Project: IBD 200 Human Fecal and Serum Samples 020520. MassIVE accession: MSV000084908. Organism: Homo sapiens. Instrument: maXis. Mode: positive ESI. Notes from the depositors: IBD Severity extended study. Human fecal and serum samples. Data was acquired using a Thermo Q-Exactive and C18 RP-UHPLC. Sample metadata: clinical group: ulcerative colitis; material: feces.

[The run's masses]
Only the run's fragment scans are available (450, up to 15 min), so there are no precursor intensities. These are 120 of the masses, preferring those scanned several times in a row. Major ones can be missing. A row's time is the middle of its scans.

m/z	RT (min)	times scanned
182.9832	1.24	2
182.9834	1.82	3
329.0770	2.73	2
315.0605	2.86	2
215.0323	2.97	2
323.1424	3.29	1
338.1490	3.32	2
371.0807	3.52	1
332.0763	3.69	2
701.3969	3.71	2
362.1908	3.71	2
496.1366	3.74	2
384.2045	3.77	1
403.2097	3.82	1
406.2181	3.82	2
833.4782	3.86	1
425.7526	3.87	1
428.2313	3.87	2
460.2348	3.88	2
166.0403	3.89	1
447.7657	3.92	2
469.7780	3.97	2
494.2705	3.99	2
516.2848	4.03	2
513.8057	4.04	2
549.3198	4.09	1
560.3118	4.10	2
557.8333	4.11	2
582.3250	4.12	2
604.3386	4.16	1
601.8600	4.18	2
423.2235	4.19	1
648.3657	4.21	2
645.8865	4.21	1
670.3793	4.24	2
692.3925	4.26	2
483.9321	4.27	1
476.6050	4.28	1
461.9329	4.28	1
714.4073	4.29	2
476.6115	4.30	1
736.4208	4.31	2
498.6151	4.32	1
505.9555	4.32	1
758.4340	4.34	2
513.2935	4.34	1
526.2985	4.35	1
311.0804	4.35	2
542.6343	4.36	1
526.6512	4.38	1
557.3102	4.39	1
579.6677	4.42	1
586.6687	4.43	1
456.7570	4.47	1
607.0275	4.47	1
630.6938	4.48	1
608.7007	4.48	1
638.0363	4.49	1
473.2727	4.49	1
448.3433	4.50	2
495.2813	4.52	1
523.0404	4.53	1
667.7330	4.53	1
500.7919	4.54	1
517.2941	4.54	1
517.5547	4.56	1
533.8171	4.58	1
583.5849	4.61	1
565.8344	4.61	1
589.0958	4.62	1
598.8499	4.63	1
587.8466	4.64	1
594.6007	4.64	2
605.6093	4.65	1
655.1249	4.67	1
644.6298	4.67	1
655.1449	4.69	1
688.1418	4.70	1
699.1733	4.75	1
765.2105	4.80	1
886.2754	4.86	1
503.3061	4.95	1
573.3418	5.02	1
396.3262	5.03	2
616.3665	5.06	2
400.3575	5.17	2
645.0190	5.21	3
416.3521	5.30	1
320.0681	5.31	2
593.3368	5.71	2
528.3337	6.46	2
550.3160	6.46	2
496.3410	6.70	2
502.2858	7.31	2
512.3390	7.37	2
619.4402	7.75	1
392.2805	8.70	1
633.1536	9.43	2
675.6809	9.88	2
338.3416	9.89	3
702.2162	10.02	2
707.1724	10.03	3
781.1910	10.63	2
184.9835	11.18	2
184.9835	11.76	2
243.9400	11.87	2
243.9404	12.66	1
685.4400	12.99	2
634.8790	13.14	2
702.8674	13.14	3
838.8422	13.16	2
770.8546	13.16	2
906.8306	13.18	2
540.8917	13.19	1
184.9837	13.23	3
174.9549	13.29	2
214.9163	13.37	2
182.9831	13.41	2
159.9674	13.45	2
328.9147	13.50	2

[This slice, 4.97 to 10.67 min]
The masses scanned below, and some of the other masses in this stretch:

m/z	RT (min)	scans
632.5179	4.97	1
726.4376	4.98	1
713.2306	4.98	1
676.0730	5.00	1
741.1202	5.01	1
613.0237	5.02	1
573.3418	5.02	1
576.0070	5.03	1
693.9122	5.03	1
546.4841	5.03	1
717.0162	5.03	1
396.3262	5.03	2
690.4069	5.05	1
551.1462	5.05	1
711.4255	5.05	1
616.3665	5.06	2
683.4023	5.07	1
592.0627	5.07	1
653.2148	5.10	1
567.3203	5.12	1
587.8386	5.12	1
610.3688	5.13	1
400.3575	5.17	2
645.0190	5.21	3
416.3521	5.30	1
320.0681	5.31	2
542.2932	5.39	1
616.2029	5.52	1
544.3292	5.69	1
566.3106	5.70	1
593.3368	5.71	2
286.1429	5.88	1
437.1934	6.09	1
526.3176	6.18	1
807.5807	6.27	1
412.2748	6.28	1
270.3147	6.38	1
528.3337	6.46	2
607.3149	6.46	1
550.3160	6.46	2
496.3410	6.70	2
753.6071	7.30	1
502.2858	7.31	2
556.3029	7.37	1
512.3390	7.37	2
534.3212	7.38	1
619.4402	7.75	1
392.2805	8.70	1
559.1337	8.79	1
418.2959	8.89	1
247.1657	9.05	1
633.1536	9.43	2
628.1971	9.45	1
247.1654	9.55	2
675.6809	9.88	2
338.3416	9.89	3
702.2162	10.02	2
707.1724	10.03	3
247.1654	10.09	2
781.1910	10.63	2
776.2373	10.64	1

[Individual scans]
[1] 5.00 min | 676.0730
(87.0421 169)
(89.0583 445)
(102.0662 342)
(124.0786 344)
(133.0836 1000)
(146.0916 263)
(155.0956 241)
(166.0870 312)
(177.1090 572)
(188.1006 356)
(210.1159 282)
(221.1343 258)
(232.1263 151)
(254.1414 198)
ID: Small ions: 89.0583 C4H9O2+, 87.0421 C4H7O2+. Often a marker: 89.0583 (polyethylene glycol unit); isomers are possible. No confident formula. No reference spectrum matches.

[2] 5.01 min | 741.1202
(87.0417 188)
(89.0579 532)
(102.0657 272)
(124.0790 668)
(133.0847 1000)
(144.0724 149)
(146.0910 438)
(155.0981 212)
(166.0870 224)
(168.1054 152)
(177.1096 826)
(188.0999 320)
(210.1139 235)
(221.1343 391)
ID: Small ions: 89.0579 C4H9O2+, 87.0417 C4H7O2+. Often a marker: 89.0579 (polyethylene glycol unit); isomers are possible. No confident formula. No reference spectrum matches.

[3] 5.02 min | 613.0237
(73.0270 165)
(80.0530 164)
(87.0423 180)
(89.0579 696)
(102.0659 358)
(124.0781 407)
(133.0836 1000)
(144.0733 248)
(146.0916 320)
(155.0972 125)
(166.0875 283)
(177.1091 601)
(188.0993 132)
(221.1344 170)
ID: Small ions: 89.0579 C4H9O2+, 87.0423 C4H7O2+, 73.0270 C3H5O2+. Often a marker: 89.0579 (polyethylene glycol unit); isomers are possible. No confident formula. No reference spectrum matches.

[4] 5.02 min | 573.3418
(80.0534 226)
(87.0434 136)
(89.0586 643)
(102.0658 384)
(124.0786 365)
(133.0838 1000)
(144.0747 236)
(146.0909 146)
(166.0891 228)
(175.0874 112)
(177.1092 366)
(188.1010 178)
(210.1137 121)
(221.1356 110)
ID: Small ions: 89.0586 C4H9O2+, 87.0434 C4H7O2+. Often a marker: 89.0586 (polyethylene glycol unit); isomers are possible. No confident formula. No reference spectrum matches.

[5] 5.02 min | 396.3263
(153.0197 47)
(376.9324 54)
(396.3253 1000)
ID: Best ion formula, uncertain: C27H42NO+. A better scan would help confirm this.

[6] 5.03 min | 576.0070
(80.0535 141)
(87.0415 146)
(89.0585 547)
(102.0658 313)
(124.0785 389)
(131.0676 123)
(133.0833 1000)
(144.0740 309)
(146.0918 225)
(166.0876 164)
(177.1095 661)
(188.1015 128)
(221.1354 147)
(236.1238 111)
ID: Small ions: 89.0585 C4H9O2+, 87.0415 C4H7O2+. Often a marker: 89.0585 (polyethylene glycol unit); isomers are possible. No confident formula. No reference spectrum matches.

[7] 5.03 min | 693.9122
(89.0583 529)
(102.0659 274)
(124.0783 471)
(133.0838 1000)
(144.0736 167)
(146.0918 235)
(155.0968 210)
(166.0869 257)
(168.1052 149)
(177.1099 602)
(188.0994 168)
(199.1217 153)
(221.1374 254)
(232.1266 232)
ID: Small ions: 89.0583 C4H9O2+. Often a marker: 89.0583 (polyethylene glycol unit); isomers are possible. No confident formula. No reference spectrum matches.

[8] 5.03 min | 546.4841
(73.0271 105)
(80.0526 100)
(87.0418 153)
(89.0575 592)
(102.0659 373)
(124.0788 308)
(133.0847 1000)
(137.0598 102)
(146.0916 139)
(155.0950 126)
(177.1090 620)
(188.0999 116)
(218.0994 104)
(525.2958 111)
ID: Small ions: 89.0575 C4H9O2+, 87.0418 C4H7O2+, 73.0271 C3H5O2+. Often a marker: 89.0575 (polyethylene glycol unit); isomers are possible. No confident formula. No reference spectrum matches.

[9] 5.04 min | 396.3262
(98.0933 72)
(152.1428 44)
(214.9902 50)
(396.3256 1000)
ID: Best ion formula, uncertain: C27H42NO+. A better scan would help confirm this.

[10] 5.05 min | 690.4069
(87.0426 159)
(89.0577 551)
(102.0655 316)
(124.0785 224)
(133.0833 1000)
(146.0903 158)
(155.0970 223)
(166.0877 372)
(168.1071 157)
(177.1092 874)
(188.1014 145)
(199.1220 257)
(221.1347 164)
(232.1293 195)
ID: Small ions: 89.0577 C4H9O2+, 87.0426 C4H7O2+. Often a marker: 89.0577 (polyethylene glycol unit); isomers are possible. No confident formula. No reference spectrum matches.

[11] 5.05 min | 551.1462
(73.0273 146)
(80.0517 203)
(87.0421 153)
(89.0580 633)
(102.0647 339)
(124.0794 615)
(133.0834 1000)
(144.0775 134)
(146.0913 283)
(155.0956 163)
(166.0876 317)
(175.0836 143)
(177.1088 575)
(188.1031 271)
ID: Small ions: 89.0580 C4H9O2+, 87.0421 C4H7O2+, 73.0273 C3H5O2+. Often a marker: 89.0580 (polyethylene glycol unit); isomers are possible. No confident formula. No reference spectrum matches.

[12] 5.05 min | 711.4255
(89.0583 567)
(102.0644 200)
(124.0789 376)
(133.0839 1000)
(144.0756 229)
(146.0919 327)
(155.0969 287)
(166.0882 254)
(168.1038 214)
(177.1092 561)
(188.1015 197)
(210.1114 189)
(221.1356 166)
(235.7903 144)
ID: Small ions: 89.0583 C4H9O2+. Often a marker: 89.0583 (polyethylene glycol unit); isomers are possible. No confident formula. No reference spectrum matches.

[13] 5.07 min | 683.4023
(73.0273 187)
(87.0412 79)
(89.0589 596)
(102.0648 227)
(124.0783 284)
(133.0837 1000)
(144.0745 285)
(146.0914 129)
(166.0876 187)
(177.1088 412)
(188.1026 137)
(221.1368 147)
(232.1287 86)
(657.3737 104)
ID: Small ions: 89.0589 C4H9O2+, 73.0273 C3H5O2+. Often a marker: 89.0589 (polyethylene glycol unit); isomers are possible. No confident formula. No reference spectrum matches.

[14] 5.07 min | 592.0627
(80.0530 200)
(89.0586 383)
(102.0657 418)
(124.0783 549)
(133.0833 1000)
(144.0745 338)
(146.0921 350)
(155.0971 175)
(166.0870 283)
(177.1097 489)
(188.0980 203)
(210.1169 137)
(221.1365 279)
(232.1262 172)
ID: Small ions: 89.0586 C4H9O2+. Often a marker: 89.0586 (polyethylene glycol unit); isomers are possible. No confident formula. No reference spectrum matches.

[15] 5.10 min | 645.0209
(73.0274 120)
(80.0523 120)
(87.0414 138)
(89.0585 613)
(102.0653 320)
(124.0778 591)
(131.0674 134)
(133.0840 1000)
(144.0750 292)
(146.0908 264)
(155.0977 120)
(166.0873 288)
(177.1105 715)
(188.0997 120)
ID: Small ions: 89.0585 C4H9O2+, 87.0414 C4H7O2+, 73.0274 C3H5O2+. Often a marker: 89.0585 (polyethylene glycol unit); isomers are possible. No confident formula. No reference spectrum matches.

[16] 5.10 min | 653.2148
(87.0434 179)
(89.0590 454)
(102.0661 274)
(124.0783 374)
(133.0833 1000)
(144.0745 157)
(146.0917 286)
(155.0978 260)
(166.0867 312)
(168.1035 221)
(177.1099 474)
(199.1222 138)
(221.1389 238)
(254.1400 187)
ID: Small ions: 89.0590 C4H9O2+, 87.0434 C4H7O2+. Often a marker: 89.0590 (polyethylene glycol unit); isomers are possible. No confident formula. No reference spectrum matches.

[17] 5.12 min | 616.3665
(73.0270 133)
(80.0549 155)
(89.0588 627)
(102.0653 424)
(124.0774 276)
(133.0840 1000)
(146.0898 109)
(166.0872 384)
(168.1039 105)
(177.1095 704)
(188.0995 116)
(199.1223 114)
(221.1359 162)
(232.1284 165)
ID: Small ions: 89.0588 C4H9O2+, 73.0270 C3H5O2+. Often a marker: 89.0588 (polyethylene glycol unit); isomers are possible. No confident formula. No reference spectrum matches.

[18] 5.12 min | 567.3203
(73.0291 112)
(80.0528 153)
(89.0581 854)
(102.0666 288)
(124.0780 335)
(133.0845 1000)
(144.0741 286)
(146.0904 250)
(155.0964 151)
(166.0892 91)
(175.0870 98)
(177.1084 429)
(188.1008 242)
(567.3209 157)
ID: Small ions: 89.0581 C4H9O2+, 73.0291 C3H5O2+. Often a marker: 89.0581 (polyethylene glycol unit); isomers are possible. No confident formula. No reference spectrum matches.

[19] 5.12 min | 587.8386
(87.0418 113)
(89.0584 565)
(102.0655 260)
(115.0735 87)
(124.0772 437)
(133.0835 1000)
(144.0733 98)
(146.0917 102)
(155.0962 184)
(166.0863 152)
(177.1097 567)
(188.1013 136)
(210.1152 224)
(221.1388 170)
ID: Small ions: 89.0584 C4H9O2+, 87.0418 C4H7O2+. Often a marker: 89.0584 (polyethylene glycol unit); isomers are possible. No confident formula. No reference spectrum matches.

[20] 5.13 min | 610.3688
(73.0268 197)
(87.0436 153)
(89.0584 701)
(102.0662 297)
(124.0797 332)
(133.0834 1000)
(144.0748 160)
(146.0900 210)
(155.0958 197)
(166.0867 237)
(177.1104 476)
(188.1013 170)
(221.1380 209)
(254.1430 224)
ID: Small ions: 89.0584 C4H9O2+, 87.0436 C4H7O2+, 73.0268 C3H5O2+. Often a marker: 89.0584 (polyethylene glycol unit); isomers are possible. No confident formula. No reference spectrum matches.

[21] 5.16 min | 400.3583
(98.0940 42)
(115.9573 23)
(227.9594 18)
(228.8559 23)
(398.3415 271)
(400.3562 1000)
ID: Best ion formula, uncertain: C27H46NO+. A better scan would help confirm this.

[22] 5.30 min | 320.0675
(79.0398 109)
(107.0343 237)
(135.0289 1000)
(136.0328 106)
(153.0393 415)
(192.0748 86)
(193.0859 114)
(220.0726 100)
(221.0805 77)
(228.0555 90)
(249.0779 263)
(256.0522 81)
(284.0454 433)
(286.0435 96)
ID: Precursor loses 2 H2O to 284.0454. C16H15ClNO4+; most likely C16H14ClNO4 as [M+H]+. No structure assigned.

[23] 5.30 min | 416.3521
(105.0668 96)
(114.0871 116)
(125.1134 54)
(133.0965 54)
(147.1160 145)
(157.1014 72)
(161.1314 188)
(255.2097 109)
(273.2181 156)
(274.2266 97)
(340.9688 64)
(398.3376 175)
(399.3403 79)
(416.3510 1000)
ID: Precursor loses H2O to 398.3376. Likely Tomatidine, CC1CCC2(NC1)OC1CC3C4CCC5CC(O)CCC5(C)C4CCC3(C)C1C2C (C27H45NO2, [M+H]+). Likely class: Steroids and steroid derivatives.
Ranked candidates for C27H45NO2 [M+H]+: Tomatidine, CC1CCC2(NC1)OC1CC3C4CCC5CC(O)CCC5(C)C4CCC3(C)C1C2C 0.86; other 0.14

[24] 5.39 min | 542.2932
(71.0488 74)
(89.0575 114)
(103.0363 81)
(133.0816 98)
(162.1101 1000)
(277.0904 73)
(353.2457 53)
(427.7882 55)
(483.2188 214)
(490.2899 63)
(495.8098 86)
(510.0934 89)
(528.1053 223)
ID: Precursor loses C3H9N to 483.2188. Small ions: 103.0363 C4H7O3+, 89.0575 C4H9O2+. Candidate ion formulas, none certain: C27H44NO10+, score 0.29. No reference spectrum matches.

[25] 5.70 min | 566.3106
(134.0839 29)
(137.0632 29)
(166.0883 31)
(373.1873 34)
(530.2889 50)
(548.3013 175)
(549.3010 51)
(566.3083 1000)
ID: Precursor loses 2 H2O to 530.2889. Ion formula C31H45NNaO7+; adduct and structure open. Another ion of the same compound would help confirm this.

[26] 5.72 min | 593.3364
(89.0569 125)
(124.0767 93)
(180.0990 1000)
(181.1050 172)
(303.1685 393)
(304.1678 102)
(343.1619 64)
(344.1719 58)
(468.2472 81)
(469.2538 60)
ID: Tentatively Urobilinogen, CCC1=C(C)C(Cc2[nH]c(Cc3[nH]c(CC4NC(=O)C(C)=C4CC)c(C)c3CCC(=O)O)c(CCC(=O)O)c2C)NC1=O (C33H44N4O6, [M+H]+). Likely class: Tetrapyrroles and derivatives.
Ranked candidates for C33H44N4O6 [M+H]+: Urobilinogen, CCC1=C(C)C(Cc2[nH]c(Cc3[nH]c(CC4NC(=O)C(C)=C4CC)c(C)c3CCC(=O)O)c(CCC(=O)O)c2C)NC1=O 0.64; CCC1=C(C)C(Cc2[nH]c(Cc3[nH]c(CC4NC(=O)C(CC)=C4C)c(C)c3CCC(=O)O)c(CCC(=O)O)c2C)NC1=O 0.06; other 0.30

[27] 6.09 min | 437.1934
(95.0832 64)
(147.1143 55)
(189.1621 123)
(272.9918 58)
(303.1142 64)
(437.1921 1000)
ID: Best ion formula, uncertain: C24H30NaO6+. A better scan would help confirm this.

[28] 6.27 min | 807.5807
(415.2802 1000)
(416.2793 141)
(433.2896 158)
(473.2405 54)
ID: Best ion formula, uncertain: C48H80NaO8+. A better scan would help confirm this.
Ranked candidates for C24H40O4 [2M+Na]+: ChenoDeoxyCholic acid, CC(CCC(=O)O)C1CCC2C3C(O)CC4CC(O)CCC4(C)C3CCC12C 0.08; Hyodeoxycholic acid, CC(CCC(=O)O)C1CCC2C3CC(O)C4CC(O)CCC4(C)C3CCC12C 0.06; CC(CCC(=O)O)C1CCC2C3CCC4CC(O)CCC4(C)C3C(O)CC12C 0.04; other 0.82

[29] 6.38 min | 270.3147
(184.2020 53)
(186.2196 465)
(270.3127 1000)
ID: Ion formula C18H40N+; adduct and structure open. Likely class: Organonitrogen compounds.
Ranked candidates: dihexyl-methyl-pentylazanium, CCCCCC[N+](C)(CCCCC)CCCCCC as [M]+ 0.09; N,N-dihexylhexan-1-amine, CCCCCCN(CCCCCC)CCCCCC as [M+H]+ 0.05; other 0.86

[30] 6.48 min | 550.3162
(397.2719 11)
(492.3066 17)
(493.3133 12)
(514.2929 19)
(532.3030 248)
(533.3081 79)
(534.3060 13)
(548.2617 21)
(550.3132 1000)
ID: Precursor loses H2O to 532.3030. C31H45NNaO6+; most likely C31H45NO6 as [M+Na]+. No structure assigned.
Ranked candidates for C31H45NO6 [M+Na]+: CC(CCC(=O)Nc1ccc(O)c(C(=O)O)c1)C1CCC2C3CCC4CC(O)CCC4(C)C3CC(O)C12C (in silico) 0.14; other 0.86

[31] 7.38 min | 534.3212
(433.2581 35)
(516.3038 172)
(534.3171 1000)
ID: Precursor loses H2O to 516.3038. C31H45NNaO5+; most likely C31H45NO5 as [M+Na]+. No structure assigned. Likely class: Steroids and steroid derivatives. Another ion of the same compound would help confirm this.

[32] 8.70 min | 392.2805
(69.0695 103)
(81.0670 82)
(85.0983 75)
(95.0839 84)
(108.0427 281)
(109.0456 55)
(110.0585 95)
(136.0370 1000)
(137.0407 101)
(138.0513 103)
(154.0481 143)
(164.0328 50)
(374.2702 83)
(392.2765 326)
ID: Likely 5-(hexadecanoylamino)-2-hydroxybenzoic acid, CCCCCCCCCCCCCCCC(=O)Nc1ccc(O)c(C(=O)O)c1 or a close isomer (C23H37NO4, [M+H]+). Likely class: Benzene and substituted derivatives.

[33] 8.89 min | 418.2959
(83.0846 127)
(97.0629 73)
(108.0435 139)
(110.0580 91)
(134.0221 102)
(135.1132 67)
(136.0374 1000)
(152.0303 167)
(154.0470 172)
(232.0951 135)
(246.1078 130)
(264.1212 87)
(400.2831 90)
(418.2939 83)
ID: Best ion formula, uncertain: C25H40NO4+. A better scan would help confirm this.

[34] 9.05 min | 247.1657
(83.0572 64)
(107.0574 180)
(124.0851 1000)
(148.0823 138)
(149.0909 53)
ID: Best ion formula, uncertain: C12H19N6+.

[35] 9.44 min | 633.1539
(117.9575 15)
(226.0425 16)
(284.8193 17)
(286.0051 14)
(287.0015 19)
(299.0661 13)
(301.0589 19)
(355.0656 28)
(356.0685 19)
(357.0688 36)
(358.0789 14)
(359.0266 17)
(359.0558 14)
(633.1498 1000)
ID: Reads as siloxane background ion. A better scan would help confirm this.

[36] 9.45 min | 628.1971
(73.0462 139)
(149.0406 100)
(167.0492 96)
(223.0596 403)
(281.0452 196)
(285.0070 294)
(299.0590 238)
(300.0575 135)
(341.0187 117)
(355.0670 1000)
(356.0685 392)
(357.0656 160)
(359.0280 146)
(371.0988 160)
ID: Reads as siloxane background ion.

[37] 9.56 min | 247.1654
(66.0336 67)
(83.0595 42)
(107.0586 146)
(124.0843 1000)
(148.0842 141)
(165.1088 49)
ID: Best ion formula, uncertain: C12H19N6+.

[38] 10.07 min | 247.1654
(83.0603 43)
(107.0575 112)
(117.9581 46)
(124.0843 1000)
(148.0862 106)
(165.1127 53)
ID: Best ion formula, uncertain: C12H19N6+.

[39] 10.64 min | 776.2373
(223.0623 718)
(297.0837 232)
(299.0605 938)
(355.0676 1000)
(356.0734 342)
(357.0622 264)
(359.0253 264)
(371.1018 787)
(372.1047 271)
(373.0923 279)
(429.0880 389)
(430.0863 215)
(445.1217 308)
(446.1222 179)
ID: Reads as siloxane background ion.

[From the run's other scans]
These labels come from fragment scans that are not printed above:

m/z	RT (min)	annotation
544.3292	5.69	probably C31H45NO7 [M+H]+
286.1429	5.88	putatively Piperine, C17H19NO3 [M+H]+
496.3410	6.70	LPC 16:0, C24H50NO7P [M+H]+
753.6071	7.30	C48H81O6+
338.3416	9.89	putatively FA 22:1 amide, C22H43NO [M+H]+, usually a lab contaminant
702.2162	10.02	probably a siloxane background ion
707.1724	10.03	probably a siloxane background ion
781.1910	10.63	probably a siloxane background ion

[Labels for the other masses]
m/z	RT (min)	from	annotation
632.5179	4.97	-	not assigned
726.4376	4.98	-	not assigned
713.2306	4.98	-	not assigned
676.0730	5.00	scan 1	not assigned
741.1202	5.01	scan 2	not assigned
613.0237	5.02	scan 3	not assigned
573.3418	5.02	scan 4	not assigned
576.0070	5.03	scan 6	not assigned
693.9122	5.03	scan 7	not assigned
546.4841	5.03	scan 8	not assigned
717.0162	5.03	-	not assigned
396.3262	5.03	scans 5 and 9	tentatively C27H42NO+
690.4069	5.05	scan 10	not assigned
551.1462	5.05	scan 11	not assigned
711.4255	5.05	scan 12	not assigned
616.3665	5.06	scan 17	not assigned
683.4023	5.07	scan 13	not assigned
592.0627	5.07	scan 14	not assigned
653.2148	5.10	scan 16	not assigned
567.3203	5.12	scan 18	not assigned
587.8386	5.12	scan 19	not assigned
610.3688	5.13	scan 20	not assigned
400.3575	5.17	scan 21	tentatively C27H46NO+
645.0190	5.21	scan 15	not assigned
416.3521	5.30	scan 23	likely Tomatidine, C27H45NO2 [M+H]+
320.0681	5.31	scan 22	probably C16H14ClNO4 [M+H]+
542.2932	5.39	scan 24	not assigned
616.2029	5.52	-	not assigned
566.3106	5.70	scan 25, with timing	probably [M+Na]+ of the molecule that gives 544.3292 (C31H45NO7)
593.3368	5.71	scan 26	tentatively Urobilinogen, C33H44N4O6 [M+H]+
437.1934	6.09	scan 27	tentatively C24H30NaO6+
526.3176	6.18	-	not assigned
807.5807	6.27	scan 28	tentatively C48H80NaO8+
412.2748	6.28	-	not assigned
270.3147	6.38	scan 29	C18H40N+
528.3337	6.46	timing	probably [M+H]+ of the molecule that gives 550.3160 (C31H45NO6)
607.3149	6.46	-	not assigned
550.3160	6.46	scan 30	probably C31H45NO6 [M+Na]+
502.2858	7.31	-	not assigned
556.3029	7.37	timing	probably [M+2Na-H]+ of the molecule that gives 534.3212 (C31H45NO5)
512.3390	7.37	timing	probably [M+H]+ of the molecule that gives 534.3212 (C31H45NO5)
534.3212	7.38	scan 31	probably C31H45NO5 [M+Na]+
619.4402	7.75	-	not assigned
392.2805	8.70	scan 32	likely 5-(hexadecanoylamino)-2-hydroxybenzoic acid or an isomer, C23H37NO4 [M+H]+
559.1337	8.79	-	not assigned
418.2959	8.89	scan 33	tentatively C25H40NO4+
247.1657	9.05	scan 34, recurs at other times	tentatively C12H19N6+ (perhaps background, or a peak's tail)
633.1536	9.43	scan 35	probably a siloxane background ion
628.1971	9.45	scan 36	probably a siloxane background ion
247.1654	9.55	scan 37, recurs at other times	tentatively C12H19N6+ (perhaps background, or a peak's tail)
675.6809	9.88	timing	probably [2M+H]+ of the molecule that gives 338.3416 (putatively FA 22:1 amide), usually a lab contaminant
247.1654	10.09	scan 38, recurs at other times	tentatively C12H19N6+ (perhaps background, or a peak's tail)
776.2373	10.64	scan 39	probably a siloxane background ion

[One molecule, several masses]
- At 5.69 min, 2 masses probably come from one molecule, C31H45NO7: 544.3292 [M+H]+ and 566.3106 [M+Na]+.
- At 6.46 min, 2 masses probably come from one molecule, C31H45NO6: 550.3160 [M+Na]+ and 528.3337 [M+H]+.
- At 7.38 min, 3 masses probably come from one molecule, C31H45NO5: 534.3212 [M+Na]+, 512.3390 [M+H]+ and 556.3029 [M+2Na-H]+.
- At 9.89 min, 2 masses probably come from one molecule, putatively FA 22:1 amide (C22H43NO), usually a lab contaminant: 338.3416 [M+H]+ and 675.6809 [2M+H]+.